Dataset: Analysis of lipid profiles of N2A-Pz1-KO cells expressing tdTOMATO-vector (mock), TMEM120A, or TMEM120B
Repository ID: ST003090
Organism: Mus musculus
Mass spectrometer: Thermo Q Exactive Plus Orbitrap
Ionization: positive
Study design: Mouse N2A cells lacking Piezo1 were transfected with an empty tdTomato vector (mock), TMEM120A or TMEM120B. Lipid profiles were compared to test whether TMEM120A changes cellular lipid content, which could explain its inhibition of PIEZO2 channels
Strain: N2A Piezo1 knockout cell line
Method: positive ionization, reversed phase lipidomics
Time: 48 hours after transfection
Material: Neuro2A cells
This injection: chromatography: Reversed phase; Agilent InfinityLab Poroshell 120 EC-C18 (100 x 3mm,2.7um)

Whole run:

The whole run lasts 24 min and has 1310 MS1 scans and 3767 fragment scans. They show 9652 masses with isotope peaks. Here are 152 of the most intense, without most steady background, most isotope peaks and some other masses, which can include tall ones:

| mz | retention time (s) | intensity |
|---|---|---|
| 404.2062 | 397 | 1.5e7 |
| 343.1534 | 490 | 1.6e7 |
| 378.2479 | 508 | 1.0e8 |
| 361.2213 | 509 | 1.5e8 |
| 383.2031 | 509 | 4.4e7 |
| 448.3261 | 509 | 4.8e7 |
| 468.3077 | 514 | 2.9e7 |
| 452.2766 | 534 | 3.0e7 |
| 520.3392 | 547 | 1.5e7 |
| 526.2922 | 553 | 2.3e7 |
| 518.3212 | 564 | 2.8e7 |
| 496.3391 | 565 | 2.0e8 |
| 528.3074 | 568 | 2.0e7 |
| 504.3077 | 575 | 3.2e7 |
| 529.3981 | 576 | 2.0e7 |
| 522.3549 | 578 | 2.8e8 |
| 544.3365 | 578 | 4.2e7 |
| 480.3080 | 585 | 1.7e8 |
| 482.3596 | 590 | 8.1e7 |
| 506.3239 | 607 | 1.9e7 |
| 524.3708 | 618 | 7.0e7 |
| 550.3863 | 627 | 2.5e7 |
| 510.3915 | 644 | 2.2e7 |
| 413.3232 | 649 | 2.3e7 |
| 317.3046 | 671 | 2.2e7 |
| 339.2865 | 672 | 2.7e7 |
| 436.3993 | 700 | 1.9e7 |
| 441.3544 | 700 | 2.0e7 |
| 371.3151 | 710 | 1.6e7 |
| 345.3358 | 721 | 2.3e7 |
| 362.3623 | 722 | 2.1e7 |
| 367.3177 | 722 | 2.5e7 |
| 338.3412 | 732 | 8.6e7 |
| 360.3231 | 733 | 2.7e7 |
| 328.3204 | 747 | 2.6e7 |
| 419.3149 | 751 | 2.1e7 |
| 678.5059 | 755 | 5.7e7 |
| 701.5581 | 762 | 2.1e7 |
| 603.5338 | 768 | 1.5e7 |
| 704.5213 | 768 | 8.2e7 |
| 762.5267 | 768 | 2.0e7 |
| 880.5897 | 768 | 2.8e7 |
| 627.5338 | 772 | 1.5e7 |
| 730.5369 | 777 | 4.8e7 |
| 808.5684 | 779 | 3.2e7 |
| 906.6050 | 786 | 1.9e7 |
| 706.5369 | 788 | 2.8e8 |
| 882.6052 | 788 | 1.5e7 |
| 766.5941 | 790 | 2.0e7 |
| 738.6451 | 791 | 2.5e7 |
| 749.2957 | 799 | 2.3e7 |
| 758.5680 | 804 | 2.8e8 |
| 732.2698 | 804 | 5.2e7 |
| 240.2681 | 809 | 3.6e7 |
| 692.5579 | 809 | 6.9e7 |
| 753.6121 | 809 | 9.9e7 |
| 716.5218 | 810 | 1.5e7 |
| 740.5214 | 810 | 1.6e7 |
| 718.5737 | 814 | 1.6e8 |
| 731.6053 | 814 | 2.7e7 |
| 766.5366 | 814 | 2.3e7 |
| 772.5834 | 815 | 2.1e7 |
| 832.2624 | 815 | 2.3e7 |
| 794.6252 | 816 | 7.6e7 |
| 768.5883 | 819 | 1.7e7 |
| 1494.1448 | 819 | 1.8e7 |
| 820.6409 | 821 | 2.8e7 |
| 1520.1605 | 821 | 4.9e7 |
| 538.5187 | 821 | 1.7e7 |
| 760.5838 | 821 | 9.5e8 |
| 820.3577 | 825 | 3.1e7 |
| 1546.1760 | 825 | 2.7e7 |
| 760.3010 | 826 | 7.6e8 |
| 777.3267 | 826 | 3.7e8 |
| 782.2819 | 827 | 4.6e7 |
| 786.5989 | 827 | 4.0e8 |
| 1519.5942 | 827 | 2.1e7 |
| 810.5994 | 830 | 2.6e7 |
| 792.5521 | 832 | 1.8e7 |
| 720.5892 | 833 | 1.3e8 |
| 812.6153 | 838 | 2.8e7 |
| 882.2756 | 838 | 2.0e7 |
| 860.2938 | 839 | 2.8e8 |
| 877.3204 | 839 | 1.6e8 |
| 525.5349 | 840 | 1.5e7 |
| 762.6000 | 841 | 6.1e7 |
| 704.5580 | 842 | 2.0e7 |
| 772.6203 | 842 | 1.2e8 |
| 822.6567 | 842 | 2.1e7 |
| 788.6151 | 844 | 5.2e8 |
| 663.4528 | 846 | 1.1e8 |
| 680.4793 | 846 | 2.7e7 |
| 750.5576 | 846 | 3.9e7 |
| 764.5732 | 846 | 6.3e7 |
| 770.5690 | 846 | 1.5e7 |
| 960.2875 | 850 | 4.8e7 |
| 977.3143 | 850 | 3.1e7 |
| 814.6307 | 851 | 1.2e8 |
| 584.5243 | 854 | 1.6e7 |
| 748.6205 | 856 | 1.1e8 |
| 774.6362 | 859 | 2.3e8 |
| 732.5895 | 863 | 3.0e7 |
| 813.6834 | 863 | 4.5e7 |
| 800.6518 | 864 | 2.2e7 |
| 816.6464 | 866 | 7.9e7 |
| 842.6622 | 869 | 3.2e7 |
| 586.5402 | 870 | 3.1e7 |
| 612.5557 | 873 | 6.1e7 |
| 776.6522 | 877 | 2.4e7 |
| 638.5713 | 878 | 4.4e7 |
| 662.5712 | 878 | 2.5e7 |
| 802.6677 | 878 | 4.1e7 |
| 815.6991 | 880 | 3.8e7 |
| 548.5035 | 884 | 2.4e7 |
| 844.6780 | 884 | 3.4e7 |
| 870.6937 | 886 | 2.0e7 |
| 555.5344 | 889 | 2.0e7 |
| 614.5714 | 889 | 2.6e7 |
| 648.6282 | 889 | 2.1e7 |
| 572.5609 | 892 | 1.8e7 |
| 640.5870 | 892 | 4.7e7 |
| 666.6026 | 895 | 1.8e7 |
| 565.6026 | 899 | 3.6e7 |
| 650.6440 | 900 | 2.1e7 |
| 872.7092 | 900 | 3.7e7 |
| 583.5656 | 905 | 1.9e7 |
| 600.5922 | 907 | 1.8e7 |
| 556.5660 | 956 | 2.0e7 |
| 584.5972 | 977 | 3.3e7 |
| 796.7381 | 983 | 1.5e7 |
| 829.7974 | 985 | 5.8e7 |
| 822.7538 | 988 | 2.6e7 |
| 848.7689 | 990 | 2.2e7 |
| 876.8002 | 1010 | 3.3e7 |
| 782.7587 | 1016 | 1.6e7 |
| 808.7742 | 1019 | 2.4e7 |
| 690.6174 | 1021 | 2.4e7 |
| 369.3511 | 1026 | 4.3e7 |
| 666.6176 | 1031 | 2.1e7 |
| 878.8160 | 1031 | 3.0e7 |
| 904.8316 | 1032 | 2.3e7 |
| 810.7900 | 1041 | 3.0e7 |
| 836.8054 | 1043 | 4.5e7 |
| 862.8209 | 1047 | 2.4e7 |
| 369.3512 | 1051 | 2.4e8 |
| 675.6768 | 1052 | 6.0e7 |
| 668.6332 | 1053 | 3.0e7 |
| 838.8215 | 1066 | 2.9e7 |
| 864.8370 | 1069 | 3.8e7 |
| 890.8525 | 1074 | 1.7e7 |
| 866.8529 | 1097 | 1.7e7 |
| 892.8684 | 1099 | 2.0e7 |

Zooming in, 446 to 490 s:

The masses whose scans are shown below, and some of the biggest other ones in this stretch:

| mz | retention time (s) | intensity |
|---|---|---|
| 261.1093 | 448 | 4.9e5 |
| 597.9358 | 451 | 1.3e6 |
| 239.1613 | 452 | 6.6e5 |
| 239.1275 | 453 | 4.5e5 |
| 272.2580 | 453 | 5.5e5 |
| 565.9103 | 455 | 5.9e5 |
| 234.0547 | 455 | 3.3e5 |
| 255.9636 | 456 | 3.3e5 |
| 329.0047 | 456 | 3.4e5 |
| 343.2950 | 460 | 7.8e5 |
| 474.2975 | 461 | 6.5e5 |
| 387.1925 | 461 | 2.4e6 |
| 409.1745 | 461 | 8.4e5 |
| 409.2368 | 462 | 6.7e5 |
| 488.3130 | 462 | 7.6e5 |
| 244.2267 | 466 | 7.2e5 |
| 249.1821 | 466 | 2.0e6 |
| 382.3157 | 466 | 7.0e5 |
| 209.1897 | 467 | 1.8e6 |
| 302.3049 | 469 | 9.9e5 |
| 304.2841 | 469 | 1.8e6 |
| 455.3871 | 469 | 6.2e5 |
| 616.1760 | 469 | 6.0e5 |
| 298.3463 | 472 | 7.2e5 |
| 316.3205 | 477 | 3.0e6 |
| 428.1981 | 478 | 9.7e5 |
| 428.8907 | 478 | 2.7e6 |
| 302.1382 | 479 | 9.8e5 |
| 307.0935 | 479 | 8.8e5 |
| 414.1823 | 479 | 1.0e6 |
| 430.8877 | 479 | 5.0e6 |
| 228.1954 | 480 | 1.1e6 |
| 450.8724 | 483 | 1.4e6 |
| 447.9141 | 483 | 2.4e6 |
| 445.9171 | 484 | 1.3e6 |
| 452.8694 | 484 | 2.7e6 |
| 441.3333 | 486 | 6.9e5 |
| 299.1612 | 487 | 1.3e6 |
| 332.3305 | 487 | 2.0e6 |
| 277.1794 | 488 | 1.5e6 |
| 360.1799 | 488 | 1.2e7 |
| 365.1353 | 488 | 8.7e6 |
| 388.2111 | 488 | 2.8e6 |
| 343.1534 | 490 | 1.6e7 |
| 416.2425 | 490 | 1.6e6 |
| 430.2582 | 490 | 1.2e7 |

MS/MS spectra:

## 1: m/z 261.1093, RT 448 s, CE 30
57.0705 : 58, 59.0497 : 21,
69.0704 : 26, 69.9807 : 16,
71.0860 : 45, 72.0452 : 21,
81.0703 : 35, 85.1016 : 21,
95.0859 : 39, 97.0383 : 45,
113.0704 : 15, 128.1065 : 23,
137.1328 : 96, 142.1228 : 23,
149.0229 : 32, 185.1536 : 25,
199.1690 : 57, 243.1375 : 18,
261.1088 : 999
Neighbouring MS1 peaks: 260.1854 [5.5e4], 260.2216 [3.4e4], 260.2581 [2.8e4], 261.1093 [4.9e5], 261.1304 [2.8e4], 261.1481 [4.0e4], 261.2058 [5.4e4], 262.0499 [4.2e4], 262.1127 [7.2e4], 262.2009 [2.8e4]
By mass alone: 142.1228 C8H16NO+, 137.1328 C10H17+, 95.0859 C7H11+, 85.1016 C6H13+, 81.0703 C6H9+, 71.0860 C5H11+, 69.0704 C5H9+, 59.0497 C3H7O+.

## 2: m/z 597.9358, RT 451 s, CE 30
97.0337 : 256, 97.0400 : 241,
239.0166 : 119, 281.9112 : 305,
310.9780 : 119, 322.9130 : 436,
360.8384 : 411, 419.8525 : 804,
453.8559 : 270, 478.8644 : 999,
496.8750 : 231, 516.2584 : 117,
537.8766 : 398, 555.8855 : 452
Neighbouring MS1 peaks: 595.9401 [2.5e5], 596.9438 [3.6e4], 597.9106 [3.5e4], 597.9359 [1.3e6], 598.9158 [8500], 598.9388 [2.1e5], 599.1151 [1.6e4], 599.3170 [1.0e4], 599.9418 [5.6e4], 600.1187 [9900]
Reads as inorganic or metal-containing ion.

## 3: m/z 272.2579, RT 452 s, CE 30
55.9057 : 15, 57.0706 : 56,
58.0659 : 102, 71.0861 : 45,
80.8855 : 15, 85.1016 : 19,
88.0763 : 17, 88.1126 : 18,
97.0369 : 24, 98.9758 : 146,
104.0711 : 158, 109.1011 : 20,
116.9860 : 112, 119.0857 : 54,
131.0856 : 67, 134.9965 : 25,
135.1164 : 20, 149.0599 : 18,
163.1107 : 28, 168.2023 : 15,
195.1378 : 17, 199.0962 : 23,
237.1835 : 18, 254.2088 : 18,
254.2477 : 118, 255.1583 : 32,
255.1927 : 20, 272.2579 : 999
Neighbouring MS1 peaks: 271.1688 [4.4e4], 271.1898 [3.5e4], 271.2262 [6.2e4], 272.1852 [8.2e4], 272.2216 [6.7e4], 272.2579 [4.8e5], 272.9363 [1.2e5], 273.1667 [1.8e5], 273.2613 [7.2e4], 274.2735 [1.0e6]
The ion is C16H34NO2+.
Assigned peaks:
m/z 272.2579 C16H34NO2+ precursor
m/z 254.2477 C16H32NO+ (loss of H2O)
m/z 135.1164 C10H15+
m/z 119.0857 C9H11+
m/z 109.1011 C8H13+
m/z 104.0711 C4H10NO2+
m/z 88.1126 C5H14N+
m/z 88.0763 C4H10NO+
m/z 85.1016 C6H13+
m/z 71.0861 C5H11+
m/z 58.0659 C3H8N+
m/z 57.0706 C4H9+
Candidates, with the chance of each:
delmopinol, CCCC(CCC)CCCC1COCCN1CCO as [M+H]+ (0.27)
2-(Dodecyldimethylammonio)acetate, CCCCCCCCCCCC[N+](C)(C)CC(=O)[O-] as [M+H]+ (0.15)
Dodecyl methacrylate, C=C(C)C(=O)OCCCCCCCCCCCC as [M+NH4]+ (0.04)
other (0.54)

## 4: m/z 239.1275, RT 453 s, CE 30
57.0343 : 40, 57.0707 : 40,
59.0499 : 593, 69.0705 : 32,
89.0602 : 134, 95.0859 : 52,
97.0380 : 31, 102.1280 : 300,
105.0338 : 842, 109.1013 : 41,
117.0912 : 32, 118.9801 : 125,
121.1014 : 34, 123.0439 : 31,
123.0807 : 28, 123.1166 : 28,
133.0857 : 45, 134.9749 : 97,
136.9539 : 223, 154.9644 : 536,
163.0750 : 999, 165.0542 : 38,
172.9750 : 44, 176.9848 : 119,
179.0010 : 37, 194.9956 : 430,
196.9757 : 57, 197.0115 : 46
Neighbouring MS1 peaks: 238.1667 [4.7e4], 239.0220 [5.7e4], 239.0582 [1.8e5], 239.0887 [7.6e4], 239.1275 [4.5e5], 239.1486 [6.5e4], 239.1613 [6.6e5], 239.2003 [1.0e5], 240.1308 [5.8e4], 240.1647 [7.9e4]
Tentative composition C13H19O4+. Likely class: Benzene and substituted derivatives. The spectrum may be mixed.
Assigned peaks:
m/z 163.0750 C10H11O2+ (loss of C3H8O2)
m/z 133.0857 C6H13O3+
m/z 109.1013 C8H13+
m/z 105.0338 C7H5O+
m/z 95.0859 C7H11+
m/z 89.0602 C4H9O2+
m/z 59.0499 C3H7O+
Candidates for C13H18O4 [M+H]+, with the chance of each:
1-(2-hydroxypropoxy)propan-2-yl benzoate, CC(O)COCC(C)OC(=O)c1ccccc1 (0.16)
1-(1-hydroxypropan-2-yloxy)propan-2-yl benzoate, CC(CO)OCC(C)OC(=O)c1ccccc1 (0.13)
other (0.71)

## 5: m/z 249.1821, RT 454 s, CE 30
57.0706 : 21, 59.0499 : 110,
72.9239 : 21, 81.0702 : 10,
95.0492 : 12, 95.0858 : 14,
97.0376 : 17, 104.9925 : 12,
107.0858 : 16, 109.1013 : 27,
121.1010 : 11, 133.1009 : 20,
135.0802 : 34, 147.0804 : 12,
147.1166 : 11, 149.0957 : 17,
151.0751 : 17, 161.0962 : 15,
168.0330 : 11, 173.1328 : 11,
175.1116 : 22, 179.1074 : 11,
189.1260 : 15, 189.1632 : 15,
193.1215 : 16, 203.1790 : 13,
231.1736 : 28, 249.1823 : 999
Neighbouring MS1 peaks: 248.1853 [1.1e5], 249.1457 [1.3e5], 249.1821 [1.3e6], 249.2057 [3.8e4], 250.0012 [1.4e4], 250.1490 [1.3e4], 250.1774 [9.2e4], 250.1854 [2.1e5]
C14H26NaO2+; most likely C14H26O2 as [M+Na]+. No structure assigned. Another ion of the same compound would help confirm this.
Assigned peaks:
m/z 249.1823 C14H26NaO2+ precursor
m/z 189.1260 C11H18NaO+ (loss of C3H8O)
m/z 147.1166 C11H15+
m/z 133.1009 C10H13+
m/z 121.1010 C9H13+
m/z 109.1013 C8H13+
m/z 107.0858 C8H11+
m/z 95.0858 C7H11+
m/z 95.0492 C6H7O+
m/z 81.0702 C6H9+
m/z 59.0499 C3H7O+
m/z 57.0706 C4H9+

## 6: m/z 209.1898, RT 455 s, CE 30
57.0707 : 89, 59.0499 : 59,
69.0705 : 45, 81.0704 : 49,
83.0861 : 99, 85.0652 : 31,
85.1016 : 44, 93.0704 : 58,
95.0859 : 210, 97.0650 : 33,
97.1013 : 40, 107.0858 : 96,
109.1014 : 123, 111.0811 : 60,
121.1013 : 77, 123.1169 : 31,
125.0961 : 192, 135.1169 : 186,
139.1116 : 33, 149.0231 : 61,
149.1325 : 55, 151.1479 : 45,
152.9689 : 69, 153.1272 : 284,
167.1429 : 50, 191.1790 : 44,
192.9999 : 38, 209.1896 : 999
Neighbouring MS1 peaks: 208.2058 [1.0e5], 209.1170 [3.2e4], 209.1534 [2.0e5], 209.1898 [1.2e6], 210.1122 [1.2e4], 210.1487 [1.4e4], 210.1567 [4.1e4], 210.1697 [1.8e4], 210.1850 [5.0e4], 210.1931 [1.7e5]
The ion is C14H25O+.
Assigned peaks:
m/z 209.1896 C14H25O+ precursor
m/z 191.1790 C14H23+ (loss of H2O)
m/z 167.1429 C11H19O+ (loss of C3H6)
m/z 153.1272 C10H17O+ (loss of C4H8)
m/z 151.1479 C11H19+ (loss of C3H6O)
m/z 149.1325 C11H17+ (loss of C3H8O)
m/z 139.1116 C9H15O+ (loss of C5H10)
m/z 135.1169 C10H15+ (loss of C4H10O)
m/z 125.0961 C8H13O+ (loss of C6H12)
m/z 123.1169 C9H15+ (loss of C5H10O)
m/z 121.1013 C9H13+ (loss of C5H12O)
m/z 111.0811 C7H11O+ (loss of C7H14)
m/z 109.1014 C8H13+
m/z 107.0858 C8H11+
m/z 97.1013 C7H13+
m/z 97.0650 C6H9O+
m/z 95.0859 C7H11+
m/z 93.0704 C7H9+
m/z 85.1016 C6H13+
m/z 85.0652 C5H9O+
m/z 83.0861 C6H11+
m/z 81.0704 C6H9+
m/z 69.0705 C5H9+
m/z 59.0499 C3H7O+
m/z 57.0707 C4H9+

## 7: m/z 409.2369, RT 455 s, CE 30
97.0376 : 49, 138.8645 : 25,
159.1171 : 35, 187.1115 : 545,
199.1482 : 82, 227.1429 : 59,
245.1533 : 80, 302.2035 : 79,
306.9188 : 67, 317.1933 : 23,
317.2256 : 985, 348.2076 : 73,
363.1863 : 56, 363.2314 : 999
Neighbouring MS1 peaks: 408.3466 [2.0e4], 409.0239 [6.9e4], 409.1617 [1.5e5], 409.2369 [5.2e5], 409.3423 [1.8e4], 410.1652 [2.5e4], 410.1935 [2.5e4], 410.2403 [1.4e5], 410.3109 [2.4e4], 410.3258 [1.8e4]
The ion is C26H33O4+.

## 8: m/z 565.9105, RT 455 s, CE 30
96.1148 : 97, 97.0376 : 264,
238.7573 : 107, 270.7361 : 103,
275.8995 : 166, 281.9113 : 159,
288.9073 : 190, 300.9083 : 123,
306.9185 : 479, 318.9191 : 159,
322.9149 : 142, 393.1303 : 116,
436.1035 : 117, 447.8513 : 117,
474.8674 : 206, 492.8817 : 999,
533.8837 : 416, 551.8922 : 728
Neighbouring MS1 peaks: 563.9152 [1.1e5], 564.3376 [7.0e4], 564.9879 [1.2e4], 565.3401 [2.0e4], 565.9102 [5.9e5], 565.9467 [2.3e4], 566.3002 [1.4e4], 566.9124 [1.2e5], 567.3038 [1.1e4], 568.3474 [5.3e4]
Reads as inorganic or metal-containing ion.

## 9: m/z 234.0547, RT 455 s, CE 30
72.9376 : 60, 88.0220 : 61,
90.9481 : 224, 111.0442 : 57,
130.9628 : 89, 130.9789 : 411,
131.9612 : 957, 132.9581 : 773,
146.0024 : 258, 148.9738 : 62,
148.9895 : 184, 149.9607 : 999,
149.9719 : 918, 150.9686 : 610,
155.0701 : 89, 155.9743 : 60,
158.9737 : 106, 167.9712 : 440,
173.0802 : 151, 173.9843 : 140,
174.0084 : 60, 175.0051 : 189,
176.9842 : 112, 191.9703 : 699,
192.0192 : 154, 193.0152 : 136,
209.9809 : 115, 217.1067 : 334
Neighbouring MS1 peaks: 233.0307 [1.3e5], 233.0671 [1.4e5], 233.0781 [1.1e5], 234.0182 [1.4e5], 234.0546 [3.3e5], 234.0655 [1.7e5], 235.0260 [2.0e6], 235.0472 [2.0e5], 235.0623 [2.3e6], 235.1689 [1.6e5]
Likely iron adduct ion: FeC8H18O4+. The spectrum may be mixed.

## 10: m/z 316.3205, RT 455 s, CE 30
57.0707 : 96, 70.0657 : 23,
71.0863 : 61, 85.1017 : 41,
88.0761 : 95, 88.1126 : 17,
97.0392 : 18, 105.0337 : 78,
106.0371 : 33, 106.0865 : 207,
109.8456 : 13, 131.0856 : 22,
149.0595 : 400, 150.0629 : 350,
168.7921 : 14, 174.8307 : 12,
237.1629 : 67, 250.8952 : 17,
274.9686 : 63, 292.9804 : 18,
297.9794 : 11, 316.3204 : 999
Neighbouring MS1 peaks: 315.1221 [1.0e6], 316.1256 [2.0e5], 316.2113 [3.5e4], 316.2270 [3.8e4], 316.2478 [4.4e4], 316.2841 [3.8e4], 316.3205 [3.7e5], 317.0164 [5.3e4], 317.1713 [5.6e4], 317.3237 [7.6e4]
The ion is C19H42NO2+. The spectrum may be mixed.

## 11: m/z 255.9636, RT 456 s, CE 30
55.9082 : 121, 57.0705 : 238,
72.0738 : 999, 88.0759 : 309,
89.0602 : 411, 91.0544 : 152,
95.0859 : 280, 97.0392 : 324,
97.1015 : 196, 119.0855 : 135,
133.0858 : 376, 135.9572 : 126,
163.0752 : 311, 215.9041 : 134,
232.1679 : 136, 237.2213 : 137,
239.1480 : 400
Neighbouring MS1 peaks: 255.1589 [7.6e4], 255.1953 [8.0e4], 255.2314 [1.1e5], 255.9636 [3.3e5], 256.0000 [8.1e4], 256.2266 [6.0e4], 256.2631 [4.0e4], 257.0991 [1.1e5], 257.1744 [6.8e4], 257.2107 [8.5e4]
Unassigned. The spectrum may be mixed.

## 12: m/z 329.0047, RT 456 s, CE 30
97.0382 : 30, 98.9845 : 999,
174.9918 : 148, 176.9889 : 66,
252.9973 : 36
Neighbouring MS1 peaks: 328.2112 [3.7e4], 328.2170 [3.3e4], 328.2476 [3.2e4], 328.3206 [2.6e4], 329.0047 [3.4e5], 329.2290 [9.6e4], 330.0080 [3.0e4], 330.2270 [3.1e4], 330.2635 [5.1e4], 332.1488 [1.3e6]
Tentative composition C9H19Cl3O4P+. Likely class: Organic phosphoric acids and derivatives. What was isolated is the M+2 isotope of that ion.

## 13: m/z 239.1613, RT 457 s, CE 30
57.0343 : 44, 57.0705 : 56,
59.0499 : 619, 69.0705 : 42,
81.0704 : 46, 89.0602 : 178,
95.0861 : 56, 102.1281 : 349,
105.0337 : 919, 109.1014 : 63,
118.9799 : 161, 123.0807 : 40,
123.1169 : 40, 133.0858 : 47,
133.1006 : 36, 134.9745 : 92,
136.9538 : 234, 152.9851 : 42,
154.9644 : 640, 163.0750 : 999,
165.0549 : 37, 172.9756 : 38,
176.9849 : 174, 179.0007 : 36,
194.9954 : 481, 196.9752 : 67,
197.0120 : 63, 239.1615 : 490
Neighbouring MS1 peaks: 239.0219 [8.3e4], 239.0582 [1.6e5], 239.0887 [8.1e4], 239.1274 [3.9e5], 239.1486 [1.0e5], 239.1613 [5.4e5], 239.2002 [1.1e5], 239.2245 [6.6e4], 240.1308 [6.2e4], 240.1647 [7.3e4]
Tentative composition C12H24NaO3+. This spectrum alone may not be enough to confirm it. Some main peaks are unassigned, so the spectrum may be mixed. The spectrum may be mixed.

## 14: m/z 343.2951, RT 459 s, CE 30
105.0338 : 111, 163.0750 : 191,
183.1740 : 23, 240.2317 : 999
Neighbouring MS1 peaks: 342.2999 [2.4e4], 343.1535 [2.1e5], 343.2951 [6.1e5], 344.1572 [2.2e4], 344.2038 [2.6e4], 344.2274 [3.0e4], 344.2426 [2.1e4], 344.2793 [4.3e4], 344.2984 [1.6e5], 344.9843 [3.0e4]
The ion is C19H39N2O3+.

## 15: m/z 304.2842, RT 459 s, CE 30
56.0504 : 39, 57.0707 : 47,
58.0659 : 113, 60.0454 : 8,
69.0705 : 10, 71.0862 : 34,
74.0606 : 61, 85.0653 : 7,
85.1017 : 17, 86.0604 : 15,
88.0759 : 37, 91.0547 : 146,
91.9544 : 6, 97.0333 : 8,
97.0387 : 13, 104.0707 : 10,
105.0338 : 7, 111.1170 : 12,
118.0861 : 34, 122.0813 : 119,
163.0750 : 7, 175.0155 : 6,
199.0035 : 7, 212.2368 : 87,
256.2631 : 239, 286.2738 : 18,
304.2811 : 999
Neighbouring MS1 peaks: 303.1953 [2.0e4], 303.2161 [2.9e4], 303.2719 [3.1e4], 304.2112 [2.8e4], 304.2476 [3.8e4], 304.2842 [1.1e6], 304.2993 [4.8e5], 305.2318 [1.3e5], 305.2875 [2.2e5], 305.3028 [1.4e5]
By mass alone: 122.0813 C4H12NO3+, 118.0861 C5H12NO2+, 91.0547 C7H7+, 88.0759 C4H10NO+, 86.0604 C4H8NO+, 85.1017 C6H13+, 74.0606 C3H8NO+, 71.0862 C5H11+.

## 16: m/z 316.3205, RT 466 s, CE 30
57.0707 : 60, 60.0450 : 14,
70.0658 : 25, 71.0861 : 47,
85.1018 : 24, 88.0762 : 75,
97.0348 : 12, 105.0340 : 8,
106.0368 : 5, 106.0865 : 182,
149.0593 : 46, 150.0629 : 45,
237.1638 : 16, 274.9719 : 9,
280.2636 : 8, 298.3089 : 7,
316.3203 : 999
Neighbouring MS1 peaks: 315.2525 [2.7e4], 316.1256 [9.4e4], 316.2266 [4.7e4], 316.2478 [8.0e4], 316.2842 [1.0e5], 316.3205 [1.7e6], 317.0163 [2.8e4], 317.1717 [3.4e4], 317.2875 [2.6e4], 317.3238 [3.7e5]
The ion is C19H42NO2+.
Assigned peaks:
m/z 316.3203 C19H42NO2+ precursor
m/z 85.1018 C6H13+
m/z 71.0861 C5H11+
m/z 57.0707 C4H9+

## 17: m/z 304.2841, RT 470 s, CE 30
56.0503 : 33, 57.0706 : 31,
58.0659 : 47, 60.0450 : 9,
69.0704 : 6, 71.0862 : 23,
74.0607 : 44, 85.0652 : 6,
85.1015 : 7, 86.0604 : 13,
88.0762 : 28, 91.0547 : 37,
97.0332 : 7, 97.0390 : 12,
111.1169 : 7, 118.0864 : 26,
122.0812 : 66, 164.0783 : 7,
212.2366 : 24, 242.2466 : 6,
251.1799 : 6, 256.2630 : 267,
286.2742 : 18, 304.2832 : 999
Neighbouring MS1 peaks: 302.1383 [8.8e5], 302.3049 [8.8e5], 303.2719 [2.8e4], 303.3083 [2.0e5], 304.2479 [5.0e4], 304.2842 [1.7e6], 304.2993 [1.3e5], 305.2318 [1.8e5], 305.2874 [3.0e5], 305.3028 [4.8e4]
By mass alone: 122.0812 C4H12NO3+, 118.0864 C5H12NO2+, 91.0547 C7H7+, 88.0762 C4H10NO+, 86.0604 C4H8NO+, 74.0607 C3H8NO+, 71.0862 C5H11+.

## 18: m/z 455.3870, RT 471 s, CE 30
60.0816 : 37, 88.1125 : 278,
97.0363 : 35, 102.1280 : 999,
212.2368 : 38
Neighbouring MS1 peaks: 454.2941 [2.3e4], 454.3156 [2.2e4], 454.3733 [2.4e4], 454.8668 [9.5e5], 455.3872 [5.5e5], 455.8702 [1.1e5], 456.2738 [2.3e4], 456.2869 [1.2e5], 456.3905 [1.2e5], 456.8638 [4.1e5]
By mass alone: 102.1280 C6H16N+, 88.1125 C5H14N+.

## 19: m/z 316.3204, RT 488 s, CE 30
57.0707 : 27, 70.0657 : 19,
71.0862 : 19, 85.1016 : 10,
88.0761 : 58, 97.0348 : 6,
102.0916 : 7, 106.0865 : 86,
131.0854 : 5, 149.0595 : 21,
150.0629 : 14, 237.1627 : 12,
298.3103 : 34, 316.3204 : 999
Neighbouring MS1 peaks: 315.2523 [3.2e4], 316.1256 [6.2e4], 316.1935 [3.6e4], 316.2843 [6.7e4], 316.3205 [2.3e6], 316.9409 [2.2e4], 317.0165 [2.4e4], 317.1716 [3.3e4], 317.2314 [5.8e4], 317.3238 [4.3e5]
The ion is C19H42NO2+.
Assigned peaks:
m/z 316.3204 C19H42NO2+ precursor
m/z 298.3103 C19H40NO+ (loss of H2O)
m/z 85.1016 C6H13+
m/z 71.0862 C5H11+
m/z 57.0707 C4H9+

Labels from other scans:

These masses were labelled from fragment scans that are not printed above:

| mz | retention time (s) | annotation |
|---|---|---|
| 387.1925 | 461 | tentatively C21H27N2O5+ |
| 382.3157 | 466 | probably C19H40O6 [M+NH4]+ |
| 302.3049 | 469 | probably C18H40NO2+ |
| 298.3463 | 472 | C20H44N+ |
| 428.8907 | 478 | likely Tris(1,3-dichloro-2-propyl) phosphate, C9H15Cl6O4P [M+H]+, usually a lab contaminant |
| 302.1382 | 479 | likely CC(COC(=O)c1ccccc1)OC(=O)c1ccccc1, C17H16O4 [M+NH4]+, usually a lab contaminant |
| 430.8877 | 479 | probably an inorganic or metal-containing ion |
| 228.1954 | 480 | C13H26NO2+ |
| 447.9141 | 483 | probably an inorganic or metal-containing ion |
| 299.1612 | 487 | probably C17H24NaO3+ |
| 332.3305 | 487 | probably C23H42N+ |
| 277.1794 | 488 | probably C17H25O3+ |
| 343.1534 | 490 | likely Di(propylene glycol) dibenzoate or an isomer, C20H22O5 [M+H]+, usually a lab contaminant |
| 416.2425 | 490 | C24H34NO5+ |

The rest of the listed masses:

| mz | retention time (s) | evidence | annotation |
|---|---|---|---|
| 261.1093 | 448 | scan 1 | unlabelled |
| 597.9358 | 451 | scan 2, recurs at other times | probably an inorganic or metal-containing ion (perhaps background, or a peak's tail) |
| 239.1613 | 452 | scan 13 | tentatively C12H24NaO3+ (the spectrum may be mixed) |
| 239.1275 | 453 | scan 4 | tentatively C13H19O4+ (the spectrum may be mixed) |
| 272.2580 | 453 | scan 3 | C16H34NO2+ |
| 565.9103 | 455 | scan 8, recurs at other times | probably an inorganic or metal-containing ion (perhaps background, or a peak's tail) |
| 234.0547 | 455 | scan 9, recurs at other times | probably an iron adduct ion (perhaps background, or a peak's tail) |
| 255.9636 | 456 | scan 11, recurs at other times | unlabelled (perhaps background, or a peak's tail) |
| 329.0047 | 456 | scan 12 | perhaps an isotope peak of C9H19Cl3O4P+ |
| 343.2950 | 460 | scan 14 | probably C19H39N2O3+ |
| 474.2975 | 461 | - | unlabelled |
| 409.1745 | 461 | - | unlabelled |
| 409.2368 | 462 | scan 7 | probably C26H33O4+ |
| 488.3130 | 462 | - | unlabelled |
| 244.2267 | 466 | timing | probably [M+NH4]+ of the molecule that gives 249.1821 (C14H26O2) |
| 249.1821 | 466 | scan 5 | probably C14H26O2 [M+Na]+ |
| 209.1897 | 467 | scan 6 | C14H25O+ |
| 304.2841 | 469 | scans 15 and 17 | unlabelled |
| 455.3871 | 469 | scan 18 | unlabelled |
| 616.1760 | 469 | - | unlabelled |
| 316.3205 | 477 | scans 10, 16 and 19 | probably C19H42NO2+ (the spectrum may be mixed) |
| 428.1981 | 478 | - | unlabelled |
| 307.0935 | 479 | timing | probably [M+Na]+ of the molecule that gives 302.1382 (likely CC(COC(=O)c1ccccc1)OC(=O)c1ccccc1), usually a lab contaminant |
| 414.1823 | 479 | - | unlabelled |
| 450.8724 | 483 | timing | probably [M+Na]+ of the molecule that gives 428.8907 (likely Tris(1,3-dichloro-2-propyl) phosphate), usually a lab contaminant |
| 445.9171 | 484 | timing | probably [M+NH4]+ of the molecule that gives 428.8907 (likely Tris(1,3-dichloro-2-propyl) phosphate), usually a lab contaminant |
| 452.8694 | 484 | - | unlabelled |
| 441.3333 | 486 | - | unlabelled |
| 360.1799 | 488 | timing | probably [M+NH4]+ of the molecule that gives 343.1534 (likely Di(propylene glycol) dibenzoate or an isomer), usually a lab contaminant |
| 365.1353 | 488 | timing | probably [M+Na]+ of the molecule that gives 343.1534 (likely Di(propylene glycol) dibenzoate or an isomer), usually a lab contaminant |
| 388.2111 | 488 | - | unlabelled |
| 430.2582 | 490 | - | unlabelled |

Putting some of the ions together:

- At 466 s, 2 masses probably come from one molecule, C14H26O2: 249.1821 [M+Na]+ and 244.2267 [M+NH4]+.
- At 478 s, 3 masses probably come from one molecule, likely Tris(1,3-dichloro-2-propyl) phosphate (C9H15Cl6O4P), usually a lab contaminant: 428.8907 [M+H]+, 450.8724 [M+Na]+ and 445.9171 [M+NH4]+.
- At 479 s, 2 masses probably come from one molecule, likely CC(COC(=O)c1ccccc1)OC(=O)c1ccccc1 (C17H16O4), usually a lab contaminant: 302.1382 [M+NH4]+ and 307.0935 [M+Na]+.
- At 490 s, 3 masses probably come from one molecule, likely Di(propylene glycol) dibenzoate or an isomer (C20H22O5), usually a lab contaminant: 343.1534 [M+H]+, 365.1353 [M+Na]+ and 360.1799 [M+NH4]+.